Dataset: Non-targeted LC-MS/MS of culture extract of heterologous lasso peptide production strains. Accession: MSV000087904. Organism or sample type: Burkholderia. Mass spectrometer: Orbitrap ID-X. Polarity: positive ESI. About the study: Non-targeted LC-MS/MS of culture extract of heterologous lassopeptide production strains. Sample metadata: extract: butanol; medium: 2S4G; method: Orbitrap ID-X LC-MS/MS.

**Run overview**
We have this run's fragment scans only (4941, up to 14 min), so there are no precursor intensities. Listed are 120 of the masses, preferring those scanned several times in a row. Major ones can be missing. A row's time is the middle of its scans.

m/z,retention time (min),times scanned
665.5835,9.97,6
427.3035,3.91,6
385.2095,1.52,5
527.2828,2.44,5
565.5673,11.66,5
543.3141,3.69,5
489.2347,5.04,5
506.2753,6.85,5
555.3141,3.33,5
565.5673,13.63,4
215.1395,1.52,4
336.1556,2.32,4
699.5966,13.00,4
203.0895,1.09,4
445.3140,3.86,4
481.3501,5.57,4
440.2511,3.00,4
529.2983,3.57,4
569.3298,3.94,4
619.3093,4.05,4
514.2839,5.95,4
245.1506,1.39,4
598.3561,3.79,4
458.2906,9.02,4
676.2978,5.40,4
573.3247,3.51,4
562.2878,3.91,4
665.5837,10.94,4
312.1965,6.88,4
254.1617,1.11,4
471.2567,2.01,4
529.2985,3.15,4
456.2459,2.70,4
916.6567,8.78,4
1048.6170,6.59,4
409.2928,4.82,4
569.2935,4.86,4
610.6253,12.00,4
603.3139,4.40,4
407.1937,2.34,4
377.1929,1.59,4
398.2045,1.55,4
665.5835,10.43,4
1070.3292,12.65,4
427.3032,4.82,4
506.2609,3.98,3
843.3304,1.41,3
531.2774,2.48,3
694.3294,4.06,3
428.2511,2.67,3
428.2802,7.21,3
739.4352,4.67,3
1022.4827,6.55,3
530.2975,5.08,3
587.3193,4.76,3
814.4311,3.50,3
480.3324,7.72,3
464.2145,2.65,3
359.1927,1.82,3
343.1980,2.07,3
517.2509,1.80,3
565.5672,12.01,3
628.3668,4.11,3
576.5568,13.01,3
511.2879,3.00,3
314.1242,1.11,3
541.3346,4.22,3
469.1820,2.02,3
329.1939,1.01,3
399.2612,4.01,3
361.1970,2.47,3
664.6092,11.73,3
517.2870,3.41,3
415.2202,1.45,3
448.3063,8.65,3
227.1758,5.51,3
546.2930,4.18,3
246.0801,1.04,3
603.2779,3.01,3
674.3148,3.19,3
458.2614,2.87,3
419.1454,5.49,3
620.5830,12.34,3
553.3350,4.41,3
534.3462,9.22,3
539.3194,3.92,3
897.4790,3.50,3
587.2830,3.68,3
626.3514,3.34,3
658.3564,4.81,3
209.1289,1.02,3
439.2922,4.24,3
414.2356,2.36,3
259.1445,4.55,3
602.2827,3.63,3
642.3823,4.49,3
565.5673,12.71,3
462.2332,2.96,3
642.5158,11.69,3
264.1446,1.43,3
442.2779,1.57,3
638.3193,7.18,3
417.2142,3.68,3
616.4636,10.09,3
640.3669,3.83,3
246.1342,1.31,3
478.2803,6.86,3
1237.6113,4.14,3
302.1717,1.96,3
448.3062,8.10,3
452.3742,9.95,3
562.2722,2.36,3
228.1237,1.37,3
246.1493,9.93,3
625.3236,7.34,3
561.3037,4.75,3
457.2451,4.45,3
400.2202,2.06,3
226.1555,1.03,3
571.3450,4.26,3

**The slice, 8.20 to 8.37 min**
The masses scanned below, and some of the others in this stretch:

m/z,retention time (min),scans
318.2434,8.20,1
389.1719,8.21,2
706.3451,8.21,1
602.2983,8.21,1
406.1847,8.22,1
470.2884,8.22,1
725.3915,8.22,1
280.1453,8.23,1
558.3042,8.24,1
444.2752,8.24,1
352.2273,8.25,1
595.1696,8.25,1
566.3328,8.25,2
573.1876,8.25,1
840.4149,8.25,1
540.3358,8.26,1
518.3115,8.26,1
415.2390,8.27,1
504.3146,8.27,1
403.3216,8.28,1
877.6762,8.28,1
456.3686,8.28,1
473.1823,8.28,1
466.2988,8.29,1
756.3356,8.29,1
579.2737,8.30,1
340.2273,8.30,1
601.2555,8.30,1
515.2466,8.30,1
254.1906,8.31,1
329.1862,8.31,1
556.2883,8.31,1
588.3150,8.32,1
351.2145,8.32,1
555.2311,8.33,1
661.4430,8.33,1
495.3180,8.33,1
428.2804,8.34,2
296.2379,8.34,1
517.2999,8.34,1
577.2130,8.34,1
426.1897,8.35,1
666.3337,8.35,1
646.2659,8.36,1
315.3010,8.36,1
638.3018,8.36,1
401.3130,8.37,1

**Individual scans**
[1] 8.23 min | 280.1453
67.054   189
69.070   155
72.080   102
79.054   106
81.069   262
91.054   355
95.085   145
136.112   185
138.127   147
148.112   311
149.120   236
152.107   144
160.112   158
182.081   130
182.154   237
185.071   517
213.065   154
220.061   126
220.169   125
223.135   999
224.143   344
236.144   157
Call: Low-mass fragments fit 160.112 C11H14N+, 138.127 C9H16N+, 136.112 C9H14N+, 95.085 C7H11+, 91.054 C7H7+, 81.069 C6H9+, 79.054 C6H7+, 72.080 C4H10N+, 69.070 C5H9+, 67.054 C5H7+. Possible markers: 91.054 (benzyl or tropylium). Candidate ion formulas, none certain: C17H18N3O+ 0.30.

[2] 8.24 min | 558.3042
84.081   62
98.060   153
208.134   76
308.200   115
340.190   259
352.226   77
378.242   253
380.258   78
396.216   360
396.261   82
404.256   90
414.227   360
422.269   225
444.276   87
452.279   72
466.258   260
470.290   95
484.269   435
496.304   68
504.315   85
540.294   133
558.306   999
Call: Mass differences fit H2O to 540.294. Low-mass fragments fit 98.060 C5H8NO+, 84.081 C5H10N+.

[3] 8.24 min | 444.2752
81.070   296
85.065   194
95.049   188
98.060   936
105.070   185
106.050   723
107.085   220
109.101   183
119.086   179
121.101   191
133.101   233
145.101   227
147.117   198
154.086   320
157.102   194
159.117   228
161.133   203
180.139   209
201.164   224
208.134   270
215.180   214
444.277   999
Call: Composition C26H38NO5+; not identified further.
Fragment ions:
- 81.070 C6H9+
- 85.065 C5H9O+
- 95.049 C6H7O+
- 98.060 C5H8NO+
- 105.070 C8H9+
- 106.050 C3H8NO3+
- 107.085 C8H11+
- 109.101 C8H13+
- 119.086 C9H11+
- 121.101 C9H13+
- 133.101 C10H13+
- 145.101 C11H13+
- 147.117 C11H15+
- 154.086 C8H12NO2+
- 157.102 C12H13+
- 159.117 C12H15+
- 161.133 C12H17+
- 180.139 C11H18NO+
- 201.164 C15H21+
- 208.134 C12H18NO2+
- 215.180 C16H23+
- 444.277 precursor

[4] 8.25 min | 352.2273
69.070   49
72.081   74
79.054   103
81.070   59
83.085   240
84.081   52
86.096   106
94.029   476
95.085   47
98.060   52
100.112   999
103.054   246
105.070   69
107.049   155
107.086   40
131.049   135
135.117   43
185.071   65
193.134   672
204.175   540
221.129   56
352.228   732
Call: Low-mass fragments fit 107.049 C7H7O+, 105.070 C8H9+, 103.054 C8H7+, 100.112 C6H14N+, 98.060 C5H8NO+, 94.029 C5H4NO+, 86.096 C5H12N+, 84.081 C5H10N+, 83.085 C6H11+, 81.070 C6H9+, 79.054 C6H7+, 72.081 C4H10N+.

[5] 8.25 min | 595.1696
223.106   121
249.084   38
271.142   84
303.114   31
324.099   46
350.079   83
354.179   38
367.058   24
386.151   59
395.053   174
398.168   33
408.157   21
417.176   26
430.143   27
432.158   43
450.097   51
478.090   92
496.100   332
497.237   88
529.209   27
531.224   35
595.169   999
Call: [M+Na]+ of C24H36N4O6S3; a weak lead is CC=C1NC(=O)C2CSSSCCC=CC(CC(=O)NC(C(C)C)C(=O)N2)OC(=O)C(C(C)C)NC1=O or something close to it. This ion alone may not settle the call.
Fragment ions:
- 271.142 C14H20N2NaO2+
- 354.179 C18H30N2OS2+•
- 386.151 C18H25N3NaO3S+
- 395.053 C15H20N2NaO3S3+
- 398.168 C20H29N3NaS2+ (C4H7NO6S lost)
- 478.090 C19H25N3NaO4S3+ (C5H11NO2 lost)
- 496.100 C19H27N3NaO5S3+ (C5H9NO lost)
- 529.209 C24H34N4NaO6S+ (H2S2 lost)
- 531.224 C24H36N4NaO6S+ (S2 lost)
- 595.169 precursor

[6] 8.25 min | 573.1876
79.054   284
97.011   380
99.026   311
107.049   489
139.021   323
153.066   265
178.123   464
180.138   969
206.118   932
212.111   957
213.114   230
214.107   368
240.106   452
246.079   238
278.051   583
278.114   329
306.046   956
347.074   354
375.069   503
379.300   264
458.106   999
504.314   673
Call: Comes out with scan 5, and together they fit one molecule, C24H36N4O6S3, as [M+Na]+ there and [M+H]+ here. That would make the ion C24H37N4O6S3+.
Fragment ions:
- 79.054 C6H7+
- 97.011 C5H5S+
- 99.026 C5H7S+
- 107.049 C7H7O+
- 139.021 C7H7OS+
- 153.066 C7H9N2O2+
- 178.123 C11H16NO+
- 180.138 C11H18NO+
- 206.118 C12H16NO2+
- 212.111 C11H18NOS+
- 214.107 C10H16NO4+
- 240.106 C12H18NO2S+
- 278.051 C10H16NO4S2+
- 278.114 C13H16N3O4+
- 306.046 C11H16NO5S2+
- 347.074 C13H19N2O5S2+
- 375.069 C14H19N2O6S2+ (C10H18N2S lost)

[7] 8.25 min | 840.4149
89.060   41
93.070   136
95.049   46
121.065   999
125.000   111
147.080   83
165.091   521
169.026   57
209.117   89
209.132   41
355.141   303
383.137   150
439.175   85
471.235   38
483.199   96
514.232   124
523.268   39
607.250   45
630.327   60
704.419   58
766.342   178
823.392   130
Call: Low-mass fragments fit 121.065 C8H9O+, 93.070 C7H9+.

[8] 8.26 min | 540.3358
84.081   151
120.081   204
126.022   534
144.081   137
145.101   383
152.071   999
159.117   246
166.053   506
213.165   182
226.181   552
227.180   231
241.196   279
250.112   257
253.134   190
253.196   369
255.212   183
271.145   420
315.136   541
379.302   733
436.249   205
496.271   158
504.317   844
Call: [M+H-H2O]+ of C29H51NO7S; a weak lead is CC(CCCC(C)C1CCC2C3C(O)CC4CC(O)CCC4(C)C3CC(O)C12C)C(=O)NCCS(=O)(=O)O or something close to it. Class: Steroids and steroid derivatives.
Fragment ions:
- 84.081 C5H10N+
- 120.081 C8H10N+
- 126.022 C2H8NO3S+
- 144.081 C10H10N+
- 145.101 C11H13+
- 152.071 C8H10NO2+
- 159.117 C12H15+
- 166.053 C5H12NO3S+
- 213.165 C16H21+
- 226.181 C13H24NO2+
- 227.180 C17H23+
- 241.196 C18H25+
- 250.112 C10H20NO4S+
- 253.196 C19H25+
- 255.212 C19H27+
- 379.302 C24H43OS+ (C5H7NO5 lost)

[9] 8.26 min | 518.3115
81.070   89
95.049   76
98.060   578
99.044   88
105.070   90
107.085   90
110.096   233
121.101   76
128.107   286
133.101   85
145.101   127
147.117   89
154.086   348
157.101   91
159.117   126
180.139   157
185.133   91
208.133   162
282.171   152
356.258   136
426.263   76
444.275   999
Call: [M+H]+ of C29H43NO7; a weak lead is CC(=O)CC1CC2(CO2)CC(C=CC(C)=CCC2OC(C)C(NC(=O)C=CC(C)OC(C)=O)CC2C)O1 or something close to it.
Fragment ions:
- 81.070 C6H9+
- 95.049 C6H7O+
- 98.060 C5H8NO+
- 99.044 C5H7O2+
- 105.070 C8H9+
- 107.085 C8H11+
- 110.096 C7H12N+
- 121.101 C9H13+
- 128.107 C7H14NO+
- 133.101 C10H13+
- 145.101 C11H13+
- 147.117 C11H15+
- 154.086 C8H12NO2+
- 157.101 C12H13+
- 159.117 C12H15+
- 180.139 C11H18NO+
- 185.133 C14H17+
- 208.133 C12H18NO2+
- 282.171 C15H24NO4+
- 356.258 C23H34NO2+ (C6H10O5 lost)
- 426.263 C26H36NO4+ (C3H8O3 lost)
- 444.275 C26H38NO5+ (C3H6O2 lost)

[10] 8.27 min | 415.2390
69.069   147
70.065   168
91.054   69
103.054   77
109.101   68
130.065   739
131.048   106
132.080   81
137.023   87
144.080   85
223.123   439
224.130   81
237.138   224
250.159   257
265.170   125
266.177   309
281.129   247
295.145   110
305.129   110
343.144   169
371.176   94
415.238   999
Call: Low-mass fragments fit 144.080 C10H10N+, 130.065 C9H8N+, 109.101 C8H13+, 103.054 C8H7+, 91.054 C7H7+, 70.065 C4H8N+, 69.069 C5H9+. Possible markers: 130.065 (indole methylene), 70.065 (proline immonium). Candidate ion formulas, none certain: C27H31N2O2+ 0.27.

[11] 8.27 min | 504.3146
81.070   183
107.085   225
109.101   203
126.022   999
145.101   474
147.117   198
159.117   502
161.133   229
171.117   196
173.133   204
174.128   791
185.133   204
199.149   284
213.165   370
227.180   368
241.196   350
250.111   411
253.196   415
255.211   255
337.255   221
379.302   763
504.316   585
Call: Best ion formula, uncertain: C29H46NO4S+. This ion alone may not settle the call.
Fragment ions:
- 81.070 C6H9+
- 107.085 C8H11+
- 109.101 C8H13+
- 126.022 C2H8NO3S+
- 145.101 C11H13+
- 147.117 C11H15+
- 159.117 C12H15+
- 161.133 C12H17+
- 171.117 C13H15+
- 173.133 C13H17+
- 174.128 C12H16N+
- 185.133 C14H17+
- 199.149 C15H19+
- 213.165 C16H21+
- 227.180 C17H23+
- 241.196 C18H25+
- 250.111 C10H20NO4S+
- 253.196 C19H25+
- 255.211 C19H27+
- 504.316 precursor

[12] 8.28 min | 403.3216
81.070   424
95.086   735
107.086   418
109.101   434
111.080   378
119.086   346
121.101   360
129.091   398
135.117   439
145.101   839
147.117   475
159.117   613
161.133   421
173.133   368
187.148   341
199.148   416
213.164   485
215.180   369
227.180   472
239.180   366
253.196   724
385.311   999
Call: Composition C26H43O3+; not identified further.
Fragment ions:
- 81.070 C6H9+
- 95.086 C7H11+
- 107.086 C8H11+
- 109.101 C8H13+
- 111.080 C7H11O+
- 119.086 C9H11+
- 121.101 C9H13+
- 129.091 C7H13O2+
- 135.117 C10H15+
- 145.101 C11H13+
- 147.117 C11H15+
- 159.117 C12H15+
- 161.133 C12H17+
- 173.133 C13H17+
- 187.148 C14H19+
- 199.148 C15H19+
- 213.164 C16H21+ (C10H22O3 lost)
- 215.180 C16H23+ (C10H20O3 lost)
- 227.180 C17H23+ (C9H20O3 lost)
- 385.311 C26H41O2+ (H2O lost)

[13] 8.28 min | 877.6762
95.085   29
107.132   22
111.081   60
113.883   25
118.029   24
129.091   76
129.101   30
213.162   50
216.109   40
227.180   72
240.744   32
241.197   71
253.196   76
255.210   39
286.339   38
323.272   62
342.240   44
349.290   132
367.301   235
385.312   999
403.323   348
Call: Composition C52H93O10+; not identified further.

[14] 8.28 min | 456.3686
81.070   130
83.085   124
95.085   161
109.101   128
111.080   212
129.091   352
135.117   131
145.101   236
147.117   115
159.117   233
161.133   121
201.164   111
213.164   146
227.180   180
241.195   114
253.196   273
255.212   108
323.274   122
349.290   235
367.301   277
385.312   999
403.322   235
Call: Ion C26H50NO5+, likely [M+NH4]+ of C26H46O5; structure open. Class: Steroids and steroid derivatives.
Fragment ions:
- 81.070 C6H9+
- 83.085 C6H11+
- 95.085 C7H11+
- 109.101 C8H13+
- 111.080 C7H11O+
- 129.091 C7H13O2+
- 135.117 C10H15+
- 145.101 C11H13+
- 147.117 C11H15+
- 159.117 C12H15+
- 161.133 C12H17+
- 201.164 C15H21+
- 213.164 C16H21+
- 227.180 C17H23+
- 241.195 C18H25+
- 323.274 C24H35+
- 403.322 C26H43O3+ (2 H2O + NH3 lost)
Ranked candidates for C26H46O5 [M+NH4]+:
- CC(O)C(O)CCC(C)C1CCC2C3C(O)CC4CC(O)CCC4(C)C3CC(O)C12C 21%
- CC(CCC(O)CCO)C1CCC2C3C(O)CC4CC(O)CCC4(C)C3CC(O)C12C 14%
- CCC(O)CCC1(C)CCC(O)C2C1CC(O)C1(C)C(C(C)CC(C)C(=O)O)CCC21 6%
- something else 59%

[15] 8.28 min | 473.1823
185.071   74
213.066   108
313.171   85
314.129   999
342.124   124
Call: Ion C26H25N4O5+, likely [M+H]+ of C26H24N4O5; structure open. Class: Carboxylic acids and derivatives.
Fragment ions:
- 185.071 C11H9N2O+
- 213.066 C12H9N2O2+
- 313.171 C22H21N2+ (C4H4N2O5 lost)
- 314.129 C20H16N3O+ (C6H9NO4 lost)
- 342.124 C21H16N3O2+ (C5H9NO3 lost)
Ranked candidates for C26H24N4O5 [M+H]+:
- O=C(NC(Cc1ccccc1)C(=O)N1CC(O)CC1C(=O)O)c1cc2c(cn1)[nH]c1ccccc12 (in silico) 11%
- something else 89%

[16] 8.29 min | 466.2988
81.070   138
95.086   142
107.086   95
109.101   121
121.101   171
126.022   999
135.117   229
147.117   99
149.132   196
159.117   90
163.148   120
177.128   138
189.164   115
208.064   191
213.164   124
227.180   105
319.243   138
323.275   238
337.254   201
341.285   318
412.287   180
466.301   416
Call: [M+H-H2O]+, C26H45NO5S, CC(CCC(=O)NCCS(=O)(=O)O)C1CCC2C3CCC4CC(O)CCC4(C)C3CCC12C, Taurolithocholic acid [level 2]. (Lipids and lipid-like molecules / Steroids and steroid derivatives).
Fragment ions:
- 81.070 C6H9+
- 95.086 C7H11+
- 107.086 C8H11+
- 109.101 C8H13+
- 121.101 C9H13+
- 126.022 C2H8NO3S+
- 135.117 C10H15+
- 147.117 C11H15+
- 149.132 C11H17+
- 159.117 C12H15+
- 163.148 C12H19+
- 177.128 C12H17O+
- 189.164 C14H21+
- 208.064 C7H14NO4S+ (*C(C)CCC(=O)NCCS(=O)(=O)O)
- 213.164 C16H21+
- 227.180 C17H23+
- 323.275 C24H35+
- 341.285 C24H37O+ (C2H7NO3S lost)
- 466.301 precursor

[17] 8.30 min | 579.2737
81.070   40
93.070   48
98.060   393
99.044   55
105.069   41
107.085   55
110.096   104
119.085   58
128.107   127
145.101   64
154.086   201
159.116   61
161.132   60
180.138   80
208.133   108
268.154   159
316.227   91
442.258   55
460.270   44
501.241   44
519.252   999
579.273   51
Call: Mass differences fit C2H4O2 to 519.252. Low-mass fragments fit 161.132 C12H17+, 159.116 C12H15+, 145.101 C11H13+, 110.096 C7H12N+, 107.085 C8H11+. Candidate ion formulas, none certain: C29H43N2O8S+ 0.34. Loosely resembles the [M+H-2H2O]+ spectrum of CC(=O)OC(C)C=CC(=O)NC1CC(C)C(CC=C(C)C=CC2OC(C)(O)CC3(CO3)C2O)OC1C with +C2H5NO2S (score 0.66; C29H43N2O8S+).

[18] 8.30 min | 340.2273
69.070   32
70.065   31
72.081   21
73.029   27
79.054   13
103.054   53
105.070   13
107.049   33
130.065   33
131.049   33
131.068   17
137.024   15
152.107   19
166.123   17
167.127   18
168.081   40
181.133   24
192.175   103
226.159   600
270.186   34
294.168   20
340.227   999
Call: Best ion formula, uncertain: C22H30NO2+.
Fragment ions:
- 69.070 C5H9+
- 70.065 C4H8N+
- 73.029 C3H5O2+
- 103.054 C8H7+
- 107.049 C7H7O+
- 130.065 C9H8N+
- 131.049 C9H7O+
- 168.081 C12H10N+ (C10H20O2 lost)
- 192.175 C13H22N+ (C9H8O2 lost)
- 226.159 C16H20N+ (C6H10O2 lost)
- 270.186 C18H24NO+ (C4H6O lost)
- 340.227 precursor

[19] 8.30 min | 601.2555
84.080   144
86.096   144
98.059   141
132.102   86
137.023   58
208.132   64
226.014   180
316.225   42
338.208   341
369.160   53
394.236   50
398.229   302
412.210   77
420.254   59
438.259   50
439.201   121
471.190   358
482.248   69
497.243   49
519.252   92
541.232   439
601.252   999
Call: Mass differences fit C6H10O5 to 439.201. Low-mass fragments fit 86.096 C5H12N+. Possible markers: 86.096 (leucine or isoleucine immonium).

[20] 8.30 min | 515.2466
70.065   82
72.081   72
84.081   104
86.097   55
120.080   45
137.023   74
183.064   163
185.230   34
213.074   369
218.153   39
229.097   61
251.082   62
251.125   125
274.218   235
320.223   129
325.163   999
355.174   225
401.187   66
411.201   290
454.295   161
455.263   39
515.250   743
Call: Low-mass fragments fit 86.097 C5H12N+, 84.081 C5H10N+, 72.081 C4H10N+, 70.065 C4H8N+.

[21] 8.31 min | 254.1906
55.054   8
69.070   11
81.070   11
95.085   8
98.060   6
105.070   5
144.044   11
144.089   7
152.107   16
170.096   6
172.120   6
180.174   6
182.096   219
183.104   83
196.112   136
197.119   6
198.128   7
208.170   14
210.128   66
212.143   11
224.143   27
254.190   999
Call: Composition C18H24N+; not identified further.
Fragment ions:
- 69.070 C5H9+ (C13H15N lost)
- 81.070 C6H9+ (C12H15N lost)
- 182.096 C13H12N+ (C5H12 lost)
- 183.104 C13H13N+•
- 196.112 C14H14N+ (C4H10 lost)
- 210.128 C15H16N+ (C3H8 lost)
- 212.143 C15H18N+ (C3H6 lost)
- 224.143 C16H18N+ (C2H6 lost)
- 254.190 precursor

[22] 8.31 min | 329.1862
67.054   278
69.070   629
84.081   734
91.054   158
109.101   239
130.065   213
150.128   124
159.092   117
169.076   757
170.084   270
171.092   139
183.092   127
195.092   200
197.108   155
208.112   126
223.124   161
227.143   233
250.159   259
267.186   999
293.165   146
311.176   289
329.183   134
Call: Ion C19H25N2O3+, likely [M+H]+ of C19H24N2O3; structure open.
Fragment ions:
- 67.054 C5H7+
- 69.070 C5H9+
- 84.081 C5H10N+
- 91.054 C7H7+
- 109.101 C8H13+
- 130.065 C9H8N+ (C10H17NO3 lost)
- 150.128 C10H16N+ (C9H9NO3 lost)
- 159.092 C10H11N2+ (C9H14O3 lost)
- 169.076 C11H9N2+ (C8H16O3 lost)
- 170.084 C11H10N2+•
- 171.092 C11H11N2+ (C8H14O3 lost)
- 183.092 C12H11N2+ (C7H14O3 lost)
- 195.092 C13H11N2+ (C6H14O3 lost)
- 197.108 C13H13N2+ (C6H12O3 lost)
- 208.112 C15H14N+ (C4H11NO3 lost)
- 223.124 C15H15N2+ (C4H10O3 lost)
- 227.143 C16H19O+ (C3H6N2O2 lost)
- 250.159 C18H20N+ (CH5NO3 lost)
- 267.186 C18H23N2+ (CH2O3 lost)
- 293.165 C19H21N2O+ (2 H2O lost)
- 311.176 C19H23N2O2+ (H2O lost)
- 329.183 precursor

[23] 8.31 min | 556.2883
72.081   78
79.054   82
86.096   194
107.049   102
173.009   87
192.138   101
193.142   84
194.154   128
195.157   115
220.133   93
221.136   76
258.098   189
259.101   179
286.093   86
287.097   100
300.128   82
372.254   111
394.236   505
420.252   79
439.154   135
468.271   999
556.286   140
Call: Mass differences fit C6H10O5 to 394.236. Low-mass fragments fit 107.049 C7H7O+, 86.096 C5H12N+, 79.054 C6H7+, 72.081 C4H10N+. Possible markers: 86.096 (leucine or isoleucine immonium).

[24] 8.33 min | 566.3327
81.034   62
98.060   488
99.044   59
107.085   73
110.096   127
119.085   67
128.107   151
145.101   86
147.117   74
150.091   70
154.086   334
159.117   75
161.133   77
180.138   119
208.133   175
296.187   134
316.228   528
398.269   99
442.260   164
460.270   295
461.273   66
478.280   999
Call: Ion C30H48NO9+, likely [M+H]+ of C30H47NO9; structure open.
Fragment ions:
- 81.034 C5H5O+
- 98.060 C5H8NO+
- 99.044 C5H7O2+
- 107.085 C8H11+
- 110.096 C7H12N+
- 119.085 C9H11+
- 128.107 C7H14NO+
- 145.101 C11H13+
- 147.117 C11H15+
- 150.091 C9H12NO+
- 154.086 C8H12NO2+
- 159.117 C12H15+
- 161.133 C12H17+
- 180.138 C11H18NO+
- 208.133 C12H18NO2+
- 296.187 C16H26NO4+
- 316.228 C20H30NO2+
- 398.269 C25H36NO3+ (C5H12O6 lost)
- 460.270 C26H38NO6+ (C4H10O3 lost)
- 478.280 C26H40NO7+ (C4H8O2 lost)

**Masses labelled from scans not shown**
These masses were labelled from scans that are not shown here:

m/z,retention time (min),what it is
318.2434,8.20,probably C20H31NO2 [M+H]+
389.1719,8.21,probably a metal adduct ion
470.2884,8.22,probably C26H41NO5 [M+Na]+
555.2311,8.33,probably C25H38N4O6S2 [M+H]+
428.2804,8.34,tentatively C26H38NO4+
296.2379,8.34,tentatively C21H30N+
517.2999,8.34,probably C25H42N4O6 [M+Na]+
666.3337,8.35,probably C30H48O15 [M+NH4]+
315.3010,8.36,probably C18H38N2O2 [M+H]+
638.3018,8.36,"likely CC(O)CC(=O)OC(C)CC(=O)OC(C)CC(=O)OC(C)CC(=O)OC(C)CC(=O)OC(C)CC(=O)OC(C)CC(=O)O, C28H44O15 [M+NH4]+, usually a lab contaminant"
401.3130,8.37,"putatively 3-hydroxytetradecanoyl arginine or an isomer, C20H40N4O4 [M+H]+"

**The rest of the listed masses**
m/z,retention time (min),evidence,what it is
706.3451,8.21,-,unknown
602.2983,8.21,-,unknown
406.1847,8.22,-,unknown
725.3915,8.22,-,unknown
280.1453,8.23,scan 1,unknown
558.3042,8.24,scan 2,unknown
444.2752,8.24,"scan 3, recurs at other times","C26H38NO5+ (perhaps background, or a peak's tail)"
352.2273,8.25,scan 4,unknown
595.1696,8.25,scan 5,"tentatively CC=C1NC(=O)C2CSSSCCC=CC(CC(=O)NC(C(C)C)C(=O)N2)OC(=O)C(C(C)C)NC1=O or an isomer, C24H36N4O6S3 [M+Na]+"
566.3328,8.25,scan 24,probably C30H47NO9 [M+H]+
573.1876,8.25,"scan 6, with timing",probably [M+H]+ of the molecule that gives 595.1696 (C24H36N4O6S3)
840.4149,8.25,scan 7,unknown
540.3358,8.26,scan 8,"tentatively CC(CCCC(C)C1CCC2C3C(O)CC4CC(O)CCC4(C)C3CC(O)C12C)C(=O)NCCS(=O)(=O)O or an isomer, C29H51NO7S [M+H-H2O]+"
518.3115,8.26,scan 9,"tentatively CC(=O)CC1CC2(CO2)CC(C=CC(C)=CCC2OC(C)C(NC(=O)C=CC(C)OC(C)=O)CC2C)O1 or an isomer, C29H43NO7 [M+H]+"
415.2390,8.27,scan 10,unknown
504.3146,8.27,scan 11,tentatively C29H46NO4S+
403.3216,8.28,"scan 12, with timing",probably [M+H-2H2O]+ of the molecule that gives 456.3686 (C26H46O5)
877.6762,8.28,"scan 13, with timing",probably [2M+H]+ of the molecule that gives 456.3686 (C26H46O5)
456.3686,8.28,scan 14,probably C26H46O5 [M+NH4]+
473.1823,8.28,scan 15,probably C26H24N4O5 [M+H]+
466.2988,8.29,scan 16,"putatively Taurolithocholic acid, C26H45NO5S [M+H-H2O]+"
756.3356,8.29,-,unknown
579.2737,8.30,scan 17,unknown
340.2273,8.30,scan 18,tentatively C22H30NO2+
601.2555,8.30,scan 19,unknown
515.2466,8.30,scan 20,unknown
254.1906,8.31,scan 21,C18H24N+
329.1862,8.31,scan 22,probably C19H24N2O3 [M+H]+
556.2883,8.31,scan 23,unknown
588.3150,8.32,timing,probably [M+Na]+ of the molecule that gives 566.3328 (C30H47NO9)
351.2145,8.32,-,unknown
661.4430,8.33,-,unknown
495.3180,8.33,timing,probably [M+H]+ of the molecule that gives 517.2999 (C25H42N4O6)
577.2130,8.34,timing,probably [M+Na]+ of the molecule that gives 555.2311 (C25H38N4O6S2)
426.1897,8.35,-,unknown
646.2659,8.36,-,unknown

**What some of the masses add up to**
- At 8.25 min, 2 masses probably come from one molecule, tentatively CC=C1NC(=O)C2CSSSCCC=CC(CC(=O)NC(C(C)C)C(=O)N2)OC(=O)C(C(C)C)NC1=O or an isomer (C24H36N4O6S3): 595.1696 [M+Na]+ and 573.1876 [M+H]+.
- At 8.25 min, 2 masses probably come from one molecule, C30H47NO9: 566.3328 [M+H]+ and 588.3150 [M+Na]+.
- At 8.28 min, 3 masses probably come from one molecule, C26H46O5: 456.3686 [M+NH4]+, 403.3216 [M+H-2H2O]+ and 877.6762 [2M+H]+.
- At 8.33 min, 2 masses probably come from one molecule, C25H38N4O6S2: 555.2311 [M+H]+ and 577.2130 [M+Na]+.
- At 8.34 min, 2 masses probably come from one molecule, C25H42N4O6: 517.2999 [M+Na]+ and 495.3180 [M+H]+.